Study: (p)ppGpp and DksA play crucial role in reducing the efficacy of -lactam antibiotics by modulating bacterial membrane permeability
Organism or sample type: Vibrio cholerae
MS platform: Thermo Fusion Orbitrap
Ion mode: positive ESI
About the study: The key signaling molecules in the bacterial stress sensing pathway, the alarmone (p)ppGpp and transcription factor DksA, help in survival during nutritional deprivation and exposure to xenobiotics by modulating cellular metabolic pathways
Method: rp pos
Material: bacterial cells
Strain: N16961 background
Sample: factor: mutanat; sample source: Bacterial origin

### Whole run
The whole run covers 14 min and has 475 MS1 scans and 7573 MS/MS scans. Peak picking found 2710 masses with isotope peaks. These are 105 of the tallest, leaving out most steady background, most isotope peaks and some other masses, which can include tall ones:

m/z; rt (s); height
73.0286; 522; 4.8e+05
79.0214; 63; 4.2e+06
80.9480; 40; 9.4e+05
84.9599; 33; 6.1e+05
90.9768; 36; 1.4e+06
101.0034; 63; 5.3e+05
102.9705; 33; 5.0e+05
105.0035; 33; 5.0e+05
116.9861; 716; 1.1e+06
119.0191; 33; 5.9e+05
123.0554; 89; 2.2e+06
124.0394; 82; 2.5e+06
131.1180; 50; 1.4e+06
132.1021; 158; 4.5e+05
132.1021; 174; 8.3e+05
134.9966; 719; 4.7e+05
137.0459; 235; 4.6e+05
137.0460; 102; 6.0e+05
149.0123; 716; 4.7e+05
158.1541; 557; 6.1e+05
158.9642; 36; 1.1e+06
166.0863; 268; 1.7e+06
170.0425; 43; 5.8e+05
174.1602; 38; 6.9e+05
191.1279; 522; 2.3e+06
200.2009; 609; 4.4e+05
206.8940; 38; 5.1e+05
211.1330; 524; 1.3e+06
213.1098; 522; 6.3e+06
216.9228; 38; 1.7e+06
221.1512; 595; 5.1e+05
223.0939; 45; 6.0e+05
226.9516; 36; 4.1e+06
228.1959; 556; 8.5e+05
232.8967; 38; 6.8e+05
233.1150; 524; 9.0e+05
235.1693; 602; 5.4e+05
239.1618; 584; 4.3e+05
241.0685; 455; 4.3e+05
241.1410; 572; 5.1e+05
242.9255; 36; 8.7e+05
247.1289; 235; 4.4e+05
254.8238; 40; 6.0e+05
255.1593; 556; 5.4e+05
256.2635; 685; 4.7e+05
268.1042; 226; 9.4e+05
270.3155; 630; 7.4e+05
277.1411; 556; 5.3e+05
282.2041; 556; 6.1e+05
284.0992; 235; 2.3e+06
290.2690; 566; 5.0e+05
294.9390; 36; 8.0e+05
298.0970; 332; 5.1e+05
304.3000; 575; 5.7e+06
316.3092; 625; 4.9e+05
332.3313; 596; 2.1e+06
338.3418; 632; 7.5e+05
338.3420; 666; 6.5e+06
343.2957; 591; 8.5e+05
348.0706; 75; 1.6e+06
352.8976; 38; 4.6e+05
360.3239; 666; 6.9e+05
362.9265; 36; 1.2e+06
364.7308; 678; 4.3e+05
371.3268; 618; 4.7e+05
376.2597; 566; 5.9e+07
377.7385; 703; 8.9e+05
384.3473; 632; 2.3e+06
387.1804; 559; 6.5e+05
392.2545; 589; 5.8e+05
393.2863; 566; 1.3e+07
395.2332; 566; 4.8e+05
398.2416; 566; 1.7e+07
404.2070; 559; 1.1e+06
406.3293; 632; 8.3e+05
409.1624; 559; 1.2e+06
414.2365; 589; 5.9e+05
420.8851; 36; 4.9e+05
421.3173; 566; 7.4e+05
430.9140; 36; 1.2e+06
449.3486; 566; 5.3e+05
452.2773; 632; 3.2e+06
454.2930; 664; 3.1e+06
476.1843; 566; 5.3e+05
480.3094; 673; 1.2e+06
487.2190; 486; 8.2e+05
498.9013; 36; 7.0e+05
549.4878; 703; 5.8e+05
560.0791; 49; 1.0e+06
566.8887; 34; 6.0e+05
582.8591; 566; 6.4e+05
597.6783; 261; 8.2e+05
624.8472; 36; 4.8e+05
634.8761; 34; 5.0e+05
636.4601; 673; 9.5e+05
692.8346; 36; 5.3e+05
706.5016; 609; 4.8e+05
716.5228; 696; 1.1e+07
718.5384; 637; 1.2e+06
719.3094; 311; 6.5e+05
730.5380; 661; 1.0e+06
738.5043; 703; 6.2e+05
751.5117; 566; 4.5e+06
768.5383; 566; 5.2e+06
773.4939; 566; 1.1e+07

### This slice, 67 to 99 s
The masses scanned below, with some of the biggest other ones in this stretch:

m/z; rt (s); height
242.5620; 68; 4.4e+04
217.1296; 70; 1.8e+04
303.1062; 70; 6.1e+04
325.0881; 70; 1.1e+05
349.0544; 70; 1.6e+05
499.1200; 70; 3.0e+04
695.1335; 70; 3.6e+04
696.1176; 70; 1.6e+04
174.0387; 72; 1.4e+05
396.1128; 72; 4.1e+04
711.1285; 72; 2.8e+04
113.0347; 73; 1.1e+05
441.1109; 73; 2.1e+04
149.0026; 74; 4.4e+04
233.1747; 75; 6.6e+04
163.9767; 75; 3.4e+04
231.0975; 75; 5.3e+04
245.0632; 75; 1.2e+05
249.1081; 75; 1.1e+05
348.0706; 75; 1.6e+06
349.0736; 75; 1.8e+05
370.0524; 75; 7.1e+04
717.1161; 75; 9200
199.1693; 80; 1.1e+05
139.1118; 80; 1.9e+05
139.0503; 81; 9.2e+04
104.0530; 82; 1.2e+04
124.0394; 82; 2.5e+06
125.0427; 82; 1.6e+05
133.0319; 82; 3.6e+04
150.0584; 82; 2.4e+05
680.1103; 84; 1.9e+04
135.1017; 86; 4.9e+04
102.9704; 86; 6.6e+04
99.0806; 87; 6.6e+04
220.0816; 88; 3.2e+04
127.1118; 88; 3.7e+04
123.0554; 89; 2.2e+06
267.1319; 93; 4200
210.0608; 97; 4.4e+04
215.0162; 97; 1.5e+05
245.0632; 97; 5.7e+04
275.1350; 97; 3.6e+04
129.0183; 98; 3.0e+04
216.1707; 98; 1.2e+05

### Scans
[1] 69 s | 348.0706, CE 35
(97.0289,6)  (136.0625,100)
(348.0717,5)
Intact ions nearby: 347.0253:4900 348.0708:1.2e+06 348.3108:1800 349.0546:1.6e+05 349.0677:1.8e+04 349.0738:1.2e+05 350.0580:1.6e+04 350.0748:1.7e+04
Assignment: [M+H]+ of C10H14N5O7P; a weak lead is adenosine 5'-monophosphate, Nc1ncnc2c1ncn2C1OC(COP(=O)(O)O)C(O)C1O or something close to it.
Ranked candidates for C10H14N5O7P [M+H]+: adenosine 5'-monophosphate, Nc1ncnc2c1ncn2C1OC(COP(=O)(O)O)C(O)C1O, p=0.40; 2'-Adenylic acid, Nc1ncnc2c1ncn2C1OC(CO)C(O)C1OP(=O)(O)O, p=0.15; 7-(5-O-phosphono-ribofuranosyl)-7H-purin-2-amine, N=c1nc2ncn(C3OC(COP(=O)(O)O)C(O)C3O)c2c[nH]1, p=0.04; 3'-AMP, Nc1ncnc2c1ncn2C1OC(CO)C(OP(=O)(O)O)C1O, p=0.04; Alpha-adenosine monophosphate, Nc1ncnc2ncn(C3OC(COP(=O)(O)O)C(O)C3O)c12, p=0.04; not listed, p=0.33
Peaks: 97.0289: C5H5O2+; 136.0625: C5H6N5+; 348.0717: C10H15N5O7P+ (precursor)

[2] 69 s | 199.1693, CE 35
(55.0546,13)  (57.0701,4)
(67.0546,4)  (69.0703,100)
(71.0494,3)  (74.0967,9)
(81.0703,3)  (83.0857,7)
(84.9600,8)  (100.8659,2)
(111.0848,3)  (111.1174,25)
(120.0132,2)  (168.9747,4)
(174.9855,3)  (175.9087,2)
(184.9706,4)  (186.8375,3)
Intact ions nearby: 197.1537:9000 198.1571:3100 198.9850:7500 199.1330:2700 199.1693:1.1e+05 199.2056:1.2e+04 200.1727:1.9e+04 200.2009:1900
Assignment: Ion C12H23O2+, likely [M+H]+ of C12H22O2; structure open.
Peaks: 55.0546: C4H7+; 57.0701: C4H9+; 67.0546: C5H7+; 69.0703: C5H9+; 83.0857: C6H11+; 111.1174: C8H15+

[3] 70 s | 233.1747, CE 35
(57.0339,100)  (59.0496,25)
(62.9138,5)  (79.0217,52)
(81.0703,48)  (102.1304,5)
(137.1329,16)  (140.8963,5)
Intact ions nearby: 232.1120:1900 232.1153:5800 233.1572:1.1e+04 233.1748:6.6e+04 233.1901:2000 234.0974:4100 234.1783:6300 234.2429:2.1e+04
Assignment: Ion formula probably C12H25O4+.
Peaks: 57.0339: C3H5O+; 59.0496: C3H7O+; 81.0703: C6H9+; 137.1329: C10H17+

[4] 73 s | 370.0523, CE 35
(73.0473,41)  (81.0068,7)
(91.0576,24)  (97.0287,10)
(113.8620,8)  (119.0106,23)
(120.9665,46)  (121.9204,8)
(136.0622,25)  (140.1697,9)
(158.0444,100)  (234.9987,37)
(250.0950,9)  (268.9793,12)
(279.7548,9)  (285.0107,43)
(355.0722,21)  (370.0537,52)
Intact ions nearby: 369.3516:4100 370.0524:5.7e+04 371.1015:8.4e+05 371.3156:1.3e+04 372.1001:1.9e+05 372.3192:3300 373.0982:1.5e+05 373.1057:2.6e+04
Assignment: Elutes with scan 1, and the two masses fit one molecule, C10H14N5O7P, as [M+H]+ there and [M+Na]+ here. [M+Na]+ of C10H14N5O7P; best candidate, uncertain: adenosine 5'-monophosphate, Nc1ncnc2c1ncn2C1OC(COP(=O)(O)O)C(O)C1O. Likely class: Purine nucleotides.
Ranked candidates for C10H14N5O7P [M+Na]+: adenosine 5'-monophosphate, Nc1ncnc2c1ncn2C1OC(COP(=O)(O)O)C(O)C1O, p=0.58; 3'-AMP, Nc1ncnc2c1ncn2C1OC(CO)C(OP(=O)(O)O)C1O, p=0.04; N=c1ncn(C2OC(COP(=O)(O)O)C(O)C2O)c2nc[nH]c12, p=0.04; 9-(5-O-phosphono-ribofuranosyl)-9H-purin-2-amine, Nc1ncc2ncn(C3OC(COP(=O)(O)O)C(O)C3O)c2n1, p=0.03; not listed, p=0.31
Peaks: 97.0287: C5H5O2+; 119.0106: C5H4NaO2+; 136.0622: C5H6N5+; 158.0444: C5H5N5Na+; 370.0537: C10H14N5NaO7P+ (precursor)

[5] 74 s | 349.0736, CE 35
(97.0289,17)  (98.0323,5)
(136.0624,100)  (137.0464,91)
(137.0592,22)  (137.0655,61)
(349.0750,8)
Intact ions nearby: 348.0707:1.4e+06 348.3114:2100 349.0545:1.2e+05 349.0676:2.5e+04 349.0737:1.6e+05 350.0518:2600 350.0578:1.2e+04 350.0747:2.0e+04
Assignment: [M+H]+ of C10H14N5O7P; a weak lead is adenosine 5'-monophosphate, Nc1ncnc2c1ncn2C1OC(COP(=O)(O)O)C(O)C1O or something close to it. The selected precursor is its M+1 isotope peak.

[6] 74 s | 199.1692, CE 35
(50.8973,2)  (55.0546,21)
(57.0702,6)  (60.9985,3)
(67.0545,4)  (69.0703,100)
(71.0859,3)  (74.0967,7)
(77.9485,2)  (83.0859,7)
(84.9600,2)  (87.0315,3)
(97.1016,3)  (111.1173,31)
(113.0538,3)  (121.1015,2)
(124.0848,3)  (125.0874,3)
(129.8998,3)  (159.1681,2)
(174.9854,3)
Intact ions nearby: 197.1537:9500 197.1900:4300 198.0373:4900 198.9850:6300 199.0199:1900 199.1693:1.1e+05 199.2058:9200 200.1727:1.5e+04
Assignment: Ion C12H23O2+, likely [M+H]+ of C12H22O2; structure open.
Peaks: 55.0546: C4H7+; 57.0702: C4H9+; 67.0545: C5H7+; 69.0703: C5H9+; 83.0859: C6H11+; 111.1173: C8H15+

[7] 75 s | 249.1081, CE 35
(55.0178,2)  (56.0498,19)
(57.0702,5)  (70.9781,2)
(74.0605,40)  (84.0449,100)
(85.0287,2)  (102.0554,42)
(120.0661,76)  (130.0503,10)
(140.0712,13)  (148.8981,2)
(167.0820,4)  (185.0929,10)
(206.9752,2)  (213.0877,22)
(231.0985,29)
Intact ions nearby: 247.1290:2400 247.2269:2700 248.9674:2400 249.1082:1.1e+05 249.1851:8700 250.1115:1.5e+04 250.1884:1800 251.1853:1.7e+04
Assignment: Likely gamma-glutamylthreonine, CC(O)C(NC(=O)CCC(N)C(=O)O)C(=O)O (C9H16N2O6, [M+H]+). Likely class: Carboxylic acids and derivatives.
Ranked candidates for C9H16N2O6 [M+H]+: gamma-glutamylthreonine, CC(O)C(NC(=O)CCC(N)C(=O)O)C(=O)O, p=0.76; not listed, p=0.24
Peaks: 56.0498: C3H6N+; 57.0702: C4H9+; 74.0605: C3H8NO+; 84.0449: C4H6NO+; 102.0554: C4H8NO2+ from *CCC(N)C(=O)O; 120.0661: C4H10NO3+ from *NC(C(=O)O)C(C)O; 130.0503: C5H8NO3+ from *C(=O)CCC(N)C(=O)O; 140.0712: C7H10NO2+; 167.0820: C8H11N2O2+; 185.0929: C8H13N2O3+; 213.0877: C9H13N2O4+; 231.0985: C9H15N2O5+

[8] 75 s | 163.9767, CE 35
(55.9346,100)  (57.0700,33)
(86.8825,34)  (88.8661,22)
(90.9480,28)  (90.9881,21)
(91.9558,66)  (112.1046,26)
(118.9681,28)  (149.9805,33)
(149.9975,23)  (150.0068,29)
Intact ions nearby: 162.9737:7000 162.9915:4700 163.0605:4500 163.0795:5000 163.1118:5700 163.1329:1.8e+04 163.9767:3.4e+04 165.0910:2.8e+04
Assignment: Reads as inorganic or metal-containing ion.

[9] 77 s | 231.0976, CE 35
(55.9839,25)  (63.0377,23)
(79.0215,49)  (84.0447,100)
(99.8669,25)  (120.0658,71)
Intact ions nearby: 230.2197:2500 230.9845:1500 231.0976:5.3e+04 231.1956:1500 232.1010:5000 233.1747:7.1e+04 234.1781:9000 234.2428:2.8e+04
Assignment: Ion formula probably C9H15N2O5+. Likely class: Carboxylic acids and derivatives.
Ranked candidates for C9H14N2O5 [M+H]+: CC(O)C(NC(=O)C1CCC(=O)N1)C(=O)O, p=0.16; COC(=O)C(CO)NC(=O)C1CCC(=O)N1, p=0.04; not listed, p=0.80
Peaks: 84.0447: C4H6NO+; 120.0658: C4H10NO3+

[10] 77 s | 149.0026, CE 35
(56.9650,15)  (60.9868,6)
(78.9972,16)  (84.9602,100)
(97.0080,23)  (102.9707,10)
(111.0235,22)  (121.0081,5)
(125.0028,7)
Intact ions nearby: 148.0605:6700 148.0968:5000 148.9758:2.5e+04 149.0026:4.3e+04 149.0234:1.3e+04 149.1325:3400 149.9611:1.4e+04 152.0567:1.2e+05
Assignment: Reads as calcium adduct ion (CaC5H5N2O+). The spectrum may be mixed.

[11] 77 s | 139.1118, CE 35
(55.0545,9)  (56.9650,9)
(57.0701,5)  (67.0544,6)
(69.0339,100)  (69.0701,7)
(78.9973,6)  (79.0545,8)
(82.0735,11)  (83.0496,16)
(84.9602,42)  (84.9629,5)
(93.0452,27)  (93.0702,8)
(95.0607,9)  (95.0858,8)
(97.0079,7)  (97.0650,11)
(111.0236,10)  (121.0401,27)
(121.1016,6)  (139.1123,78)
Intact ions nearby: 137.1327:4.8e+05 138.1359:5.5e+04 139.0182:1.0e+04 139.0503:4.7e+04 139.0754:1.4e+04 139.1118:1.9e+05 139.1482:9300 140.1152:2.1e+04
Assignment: Ion C9H15O+, likely [M+H]+ of C9H14O; structure open.
Ranked candidates for C9H14O [M+H]+: Isophorone, CC1=CC(=O)CC(C)(C)C1, p=0.48; 3,4,5-trimethylcyclohex-2-en-1-one, CC1=CC(=O)CC(C)C1C, p=0.09; 3,5-dimethylcyclohept-2-en-1-one, CC1=CC(=O)CCC(C)C1, p=0.05; 5-ethyl-3-methylcyclohex-2-en-1-one, CCC1CC(=O)C=C(C)C1, p=0.05; not listed, p=0.33
Peaks: 55.0545: C4H7+; 57.0701: C4H9+; 67.0544: C5H7+; 69.0339: C4H5O+; 69.0701: C5H9+; 79.0545: C6H7+; 83.0496: C5H7O+; 93.0702: C7H9+; 95.0858: C7H11+; 97.0650: C6H9O+; 121.1016: C9H13+; 139.1123: C9H15O+ (precursor)

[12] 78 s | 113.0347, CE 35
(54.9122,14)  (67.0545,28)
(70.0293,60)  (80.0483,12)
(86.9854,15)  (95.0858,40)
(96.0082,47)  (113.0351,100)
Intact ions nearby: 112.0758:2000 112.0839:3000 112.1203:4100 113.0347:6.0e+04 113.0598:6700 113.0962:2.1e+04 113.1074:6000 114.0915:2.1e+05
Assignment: Ion formula C4H5N2O2+; adduct and structure open. This scan alone may not settle the call.

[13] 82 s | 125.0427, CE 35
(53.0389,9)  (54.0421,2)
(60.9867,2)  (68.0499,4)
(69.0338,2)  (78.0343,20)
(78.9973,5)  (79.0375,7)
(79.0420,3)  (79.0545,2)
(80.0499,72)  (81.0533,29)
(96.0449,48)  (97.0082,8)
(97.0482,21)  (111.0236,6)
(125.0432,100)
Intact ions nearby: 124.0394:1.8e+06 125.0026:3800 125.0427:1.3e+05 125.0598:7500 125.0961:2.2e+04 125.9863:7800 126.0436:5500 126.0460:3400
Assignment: Likely nicotinic acid, O=C(O)c1cccnc1 (C6H5NO2, [M+H]+). Likely class: Pyridines and derivatives. The selected precursor is its M+1 isotope peak.

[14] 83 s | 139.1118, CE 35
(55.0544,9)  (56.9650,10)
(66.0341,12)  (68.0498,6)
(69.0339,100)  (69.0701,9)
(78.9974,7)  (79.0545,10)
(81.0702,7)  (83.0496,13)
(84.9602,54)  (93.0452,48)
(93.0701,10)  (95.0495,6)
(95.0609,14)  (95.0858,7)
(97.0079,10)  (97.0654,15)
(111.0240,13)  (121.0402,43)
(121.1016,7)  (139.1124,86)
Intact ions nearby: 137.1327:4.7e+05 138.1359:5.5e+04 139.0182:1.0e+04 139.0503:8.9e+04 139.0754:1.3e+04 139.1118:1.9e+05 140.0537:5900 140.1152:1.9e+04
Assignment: Ion C9H15O+, likely [M+H]+ of C9H14O; structure open.

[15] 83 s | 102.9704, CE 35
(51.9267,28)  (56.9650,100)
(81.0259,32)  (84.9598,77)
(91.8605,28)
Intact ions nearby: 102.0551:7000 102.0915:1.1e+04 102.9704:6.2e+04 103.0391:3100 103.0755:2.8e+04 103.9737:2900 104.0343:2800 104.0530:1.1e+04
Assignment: Reads as inorganic or metal-containing ion.

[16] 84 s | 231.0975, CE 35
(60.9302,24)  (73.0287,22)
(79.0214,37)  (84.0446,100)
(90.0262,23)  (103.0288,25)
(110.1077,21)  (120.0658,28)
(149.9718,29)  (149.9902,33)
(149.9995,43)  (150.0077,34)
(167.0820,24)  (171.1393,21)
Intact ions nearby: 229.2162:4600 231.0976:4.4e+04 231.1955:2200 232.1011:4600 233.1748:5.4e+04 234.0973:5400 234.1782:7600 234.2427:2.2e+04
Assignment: Ion formula probably C9H15N2O5+. Much of the strong signal is not assigned to this ion.

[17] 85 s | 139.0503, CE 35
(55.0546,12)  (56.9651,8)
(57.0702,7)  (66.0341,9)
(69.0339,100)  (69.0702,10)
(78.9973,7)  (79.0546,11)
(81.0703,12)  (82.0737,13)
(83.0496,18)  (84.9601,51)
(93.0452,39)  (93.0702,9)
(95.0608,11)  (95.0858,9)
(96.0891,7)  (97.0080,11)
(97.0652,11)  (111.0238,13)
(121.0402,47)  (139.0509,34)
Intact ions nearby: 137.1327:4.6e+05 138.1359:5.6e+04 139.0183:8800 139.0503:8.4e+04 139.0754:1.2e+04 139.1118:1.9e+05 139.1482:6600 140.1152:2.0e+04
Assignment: Ion C6H7N2O2+, likely [M+H]+ of C6H6N2O2; structure open.
Ranked candidates for C6H6N2O2 [M+H]+: Urocanic acid, O=C(O)C=Cc1cnc[nH]1, p=0.44; 2-(1H-pyrimidin-6-ylidene)acetic acid, O=C(O)C=C1C=CN=CN1, p=0.10; 2-cyanoethyl-isoxazolin-5-one, N#CCCC1=NOC(=O)C1, p=0.03; 1H-1,4-diazepine-7-carboxylic acid, O=C(O)C1=CC=NC=CN1, p=0.03; 3-imino-4H-pyridine-2-carboxylic acid, N=C1CC=CN=C1C(=O)O, p=0.03; not listed, p=0.37
Peaks: 55.0546: C4H7+; 66.0341: C4H4N+; 69.0339: C4H5O+; 83.0496: C5H7O+; 93.0452: C5H5N2+; 95.0608: C5H7N2+; 121.0402: C6H5N2O+; 139.0509: C6H7N2O2+ (precursor)

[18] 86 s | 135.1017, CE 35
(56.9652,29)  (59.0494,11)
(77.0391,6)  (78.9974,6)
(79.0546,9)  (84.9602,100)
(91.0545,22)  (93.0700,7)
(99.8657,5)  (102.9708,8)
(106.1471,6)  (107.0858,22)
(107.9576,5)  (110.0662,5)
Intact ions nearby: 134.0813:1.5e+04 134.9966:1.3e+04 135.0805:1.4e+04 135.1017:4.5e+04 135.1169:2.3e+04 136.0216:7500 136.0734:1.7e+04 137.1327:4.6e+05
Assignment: Ion formula probably C6H15O3+. Much of the strong signal is not assigned to this ion. The spectrum may be mixed.

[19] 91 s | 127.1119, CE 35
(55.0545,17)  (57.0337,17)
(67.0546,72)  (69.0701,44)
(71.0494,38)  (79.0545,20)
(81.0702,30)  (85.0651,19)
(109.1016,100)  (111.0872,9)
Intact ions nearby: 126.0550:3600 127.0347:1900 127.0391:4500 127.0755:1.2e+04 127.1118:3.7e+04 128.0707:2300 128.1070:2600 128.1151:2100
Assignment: Ion C8H15O+, likely [M+H]+ of C8H14O; structure open.
Peaks: 55.0545: C4H7+; 57.0337: C3H5O+; 67.0546: C5H7+; 69.0701: C5H9+; 71.0494: C4H7O+; 79.0545: C6H7+; 81.0702: C6H9+; 85.0651: C5H9O+; 109.1016: C8H13+

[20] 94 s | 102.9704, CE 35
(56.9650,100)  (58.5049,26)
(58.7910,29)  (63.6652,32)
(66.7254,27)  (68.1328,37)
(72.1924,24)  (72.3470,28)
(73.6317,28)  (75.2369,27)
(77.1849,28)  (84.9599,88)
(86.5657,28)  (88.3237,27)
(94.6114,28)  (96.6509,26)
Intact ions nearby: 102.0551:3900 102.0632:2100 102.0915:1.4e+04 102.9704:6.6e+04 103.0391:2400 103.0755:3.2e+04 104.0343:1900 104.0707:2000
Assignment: Reads as inorganic or metal-containing ion.

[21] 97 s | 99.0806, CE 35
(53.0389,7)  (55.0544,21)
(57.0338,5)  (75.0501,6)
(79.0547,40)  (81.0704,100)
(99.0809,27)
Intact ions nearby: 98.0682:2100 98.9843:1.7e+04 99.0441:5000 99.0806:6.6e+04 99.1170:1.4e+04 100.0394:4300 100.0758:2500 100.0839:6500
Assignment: Ion C6H11O+, likely [M+H]+ of C6H10O; structure open.
Ranked candidates for C6H10O [M+H]+: Cyclohexanone, O=C1CCCCC1, p=0.21; 3-methylcyclopentanone, CC1CCC(=O)C1, p=0.08; 4-hexen-3-one, CC=CC(=O)CC, p=0.07; not listed, p=0.64
Peaks: 53.0389: C4H5+; 55.0544: C4H7+; 57.0338: C3H5O+; 81.0704: C6H9+; 99.0809: C6H11O+ (precursor)

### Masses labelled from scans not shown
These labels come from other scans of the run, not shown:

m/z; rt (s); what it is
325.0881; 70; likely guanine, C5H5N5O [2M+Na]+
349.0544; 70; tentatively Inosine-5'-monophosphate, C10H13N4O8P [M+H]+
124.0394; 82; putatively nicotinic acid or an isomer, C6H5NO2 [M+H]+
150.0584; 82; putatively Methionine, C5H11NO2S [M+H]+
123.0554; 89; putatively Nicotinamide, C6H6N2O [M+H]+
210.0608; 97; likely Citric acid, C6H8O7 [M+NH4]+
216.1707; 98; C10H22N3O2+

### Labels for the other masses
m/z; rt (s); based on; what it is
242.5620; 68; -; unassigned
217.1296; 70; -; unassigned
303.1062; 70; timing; probably [2M+H]+ of the molecule that gives 325.0881 (likely guanine)
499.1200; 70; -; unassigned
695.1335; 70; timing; probably [2M+H]+ of the molecule that gives 348.0706 (tentatively adenosine 5'-monophosphate or an isomer)
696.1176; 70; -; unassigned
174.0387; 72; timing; probably [M+Na]+ of the molecule that gives 325.0881 (likely guanine)
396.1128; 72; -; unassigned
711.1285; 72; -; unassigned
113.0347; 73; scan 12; probably C4H5N2O2+
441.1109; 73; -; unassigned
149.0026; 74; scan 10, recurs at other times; probably a calcium adduct ion (perhaps background, or a peak's tail)
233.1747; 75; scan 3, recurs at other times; tentatively C12H25O4+ (perhaps background, or a peak's tail)
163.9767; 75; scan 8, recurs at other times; probably an inorganic or metal-containing ion (perhaps background, or a peak's tail)
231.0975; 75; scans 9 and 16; tentatively C9H15N2O5+
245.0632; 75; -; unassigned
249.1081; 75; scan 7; likely gamma-glutamylthreonine, C9H16N2O6 [M+H]+
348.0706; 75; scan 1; tentatively adenosine 5'-monophosphate or an isomer, C10H14N5O7P [M+H]+
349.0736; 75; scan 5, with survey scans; probably an isotope peak of 348.0706
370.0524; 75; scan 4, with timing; probably [M+Na]+ of the molecule that gives 348.0706 (tentatively adenosine 5'-monophosphate or an isomer)
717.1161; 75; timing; probably [2M+Na]+ of the molecule that gives 348.0706 (tentatively adenosine 5'-monophosphate or an isomer)
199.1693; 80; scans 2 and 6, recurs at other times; probably C12H22O2 [M+H]+ (perhaps background, or a peak's tail)
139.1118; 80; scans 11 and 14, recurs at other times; probably C9H14O [M+H]+ (perhaps background, or a peak's tail)
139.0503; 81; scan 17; probably C6H6N2O2 [M+H]+
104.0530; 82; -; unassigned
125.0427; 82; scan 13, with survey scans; probably an isotope peak of 124.0394
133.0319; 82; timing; probably [M+H-NH3]+ of the molecule that gives 150.0584 (putatively Methionine)
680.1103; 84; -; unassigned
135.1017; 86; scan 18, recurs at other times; tentatively C6H15O3+ (the spectrum may be mixed) (perhaps background, or a peak's tail)
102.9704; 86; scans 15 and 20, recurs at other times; probably an inorganic or metal-containing ion (perhaps background, or a peak's tail)
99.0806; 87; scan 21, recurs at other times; probably C6H10O [M+H]+ (perhaps background, or a peak's tail)
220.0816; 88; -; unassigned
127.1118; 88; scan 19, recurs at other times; probably C8H14O [M+H]+ (perhaps background, or a peak's tail)
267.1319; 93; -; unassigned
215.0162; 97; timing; probably [M+Na]+ of the molecule that gives 210.0608 (likely Citric acid)
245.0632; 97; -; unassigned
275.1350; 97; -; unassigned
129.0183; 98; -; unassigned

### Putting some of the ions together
- At 70 s, 3 masses probably come from one molecule, likely guanine (C5H5N5O): 325.0881 [2M+Na]+, 174.0387 [M+Na]+ and 303.1062 [2M+H]+.
- At 75 s, 4 masses probably come from one molecule, tentatively adenosine 5'-monophosphate or an isomer (C10H14N5O7P): 348.0706 [M+H]+, 370.0524 [M+Na]+, 695.1335 [2M+H]+ and 717.1161 [2M+Na]+.
- At 82 s, 2 masses probably come from one molecule, putatively Methionine (C5H11NO2S): 150.0584 [M+H]+ and 133.0319 [M+H-NH3]+.
- At 97 s, 2 masses probably come from one molecule, likely Citric acid (C6H8O7): 210.0608 [M+NH4]+ and 215.0162 [M+Na]+.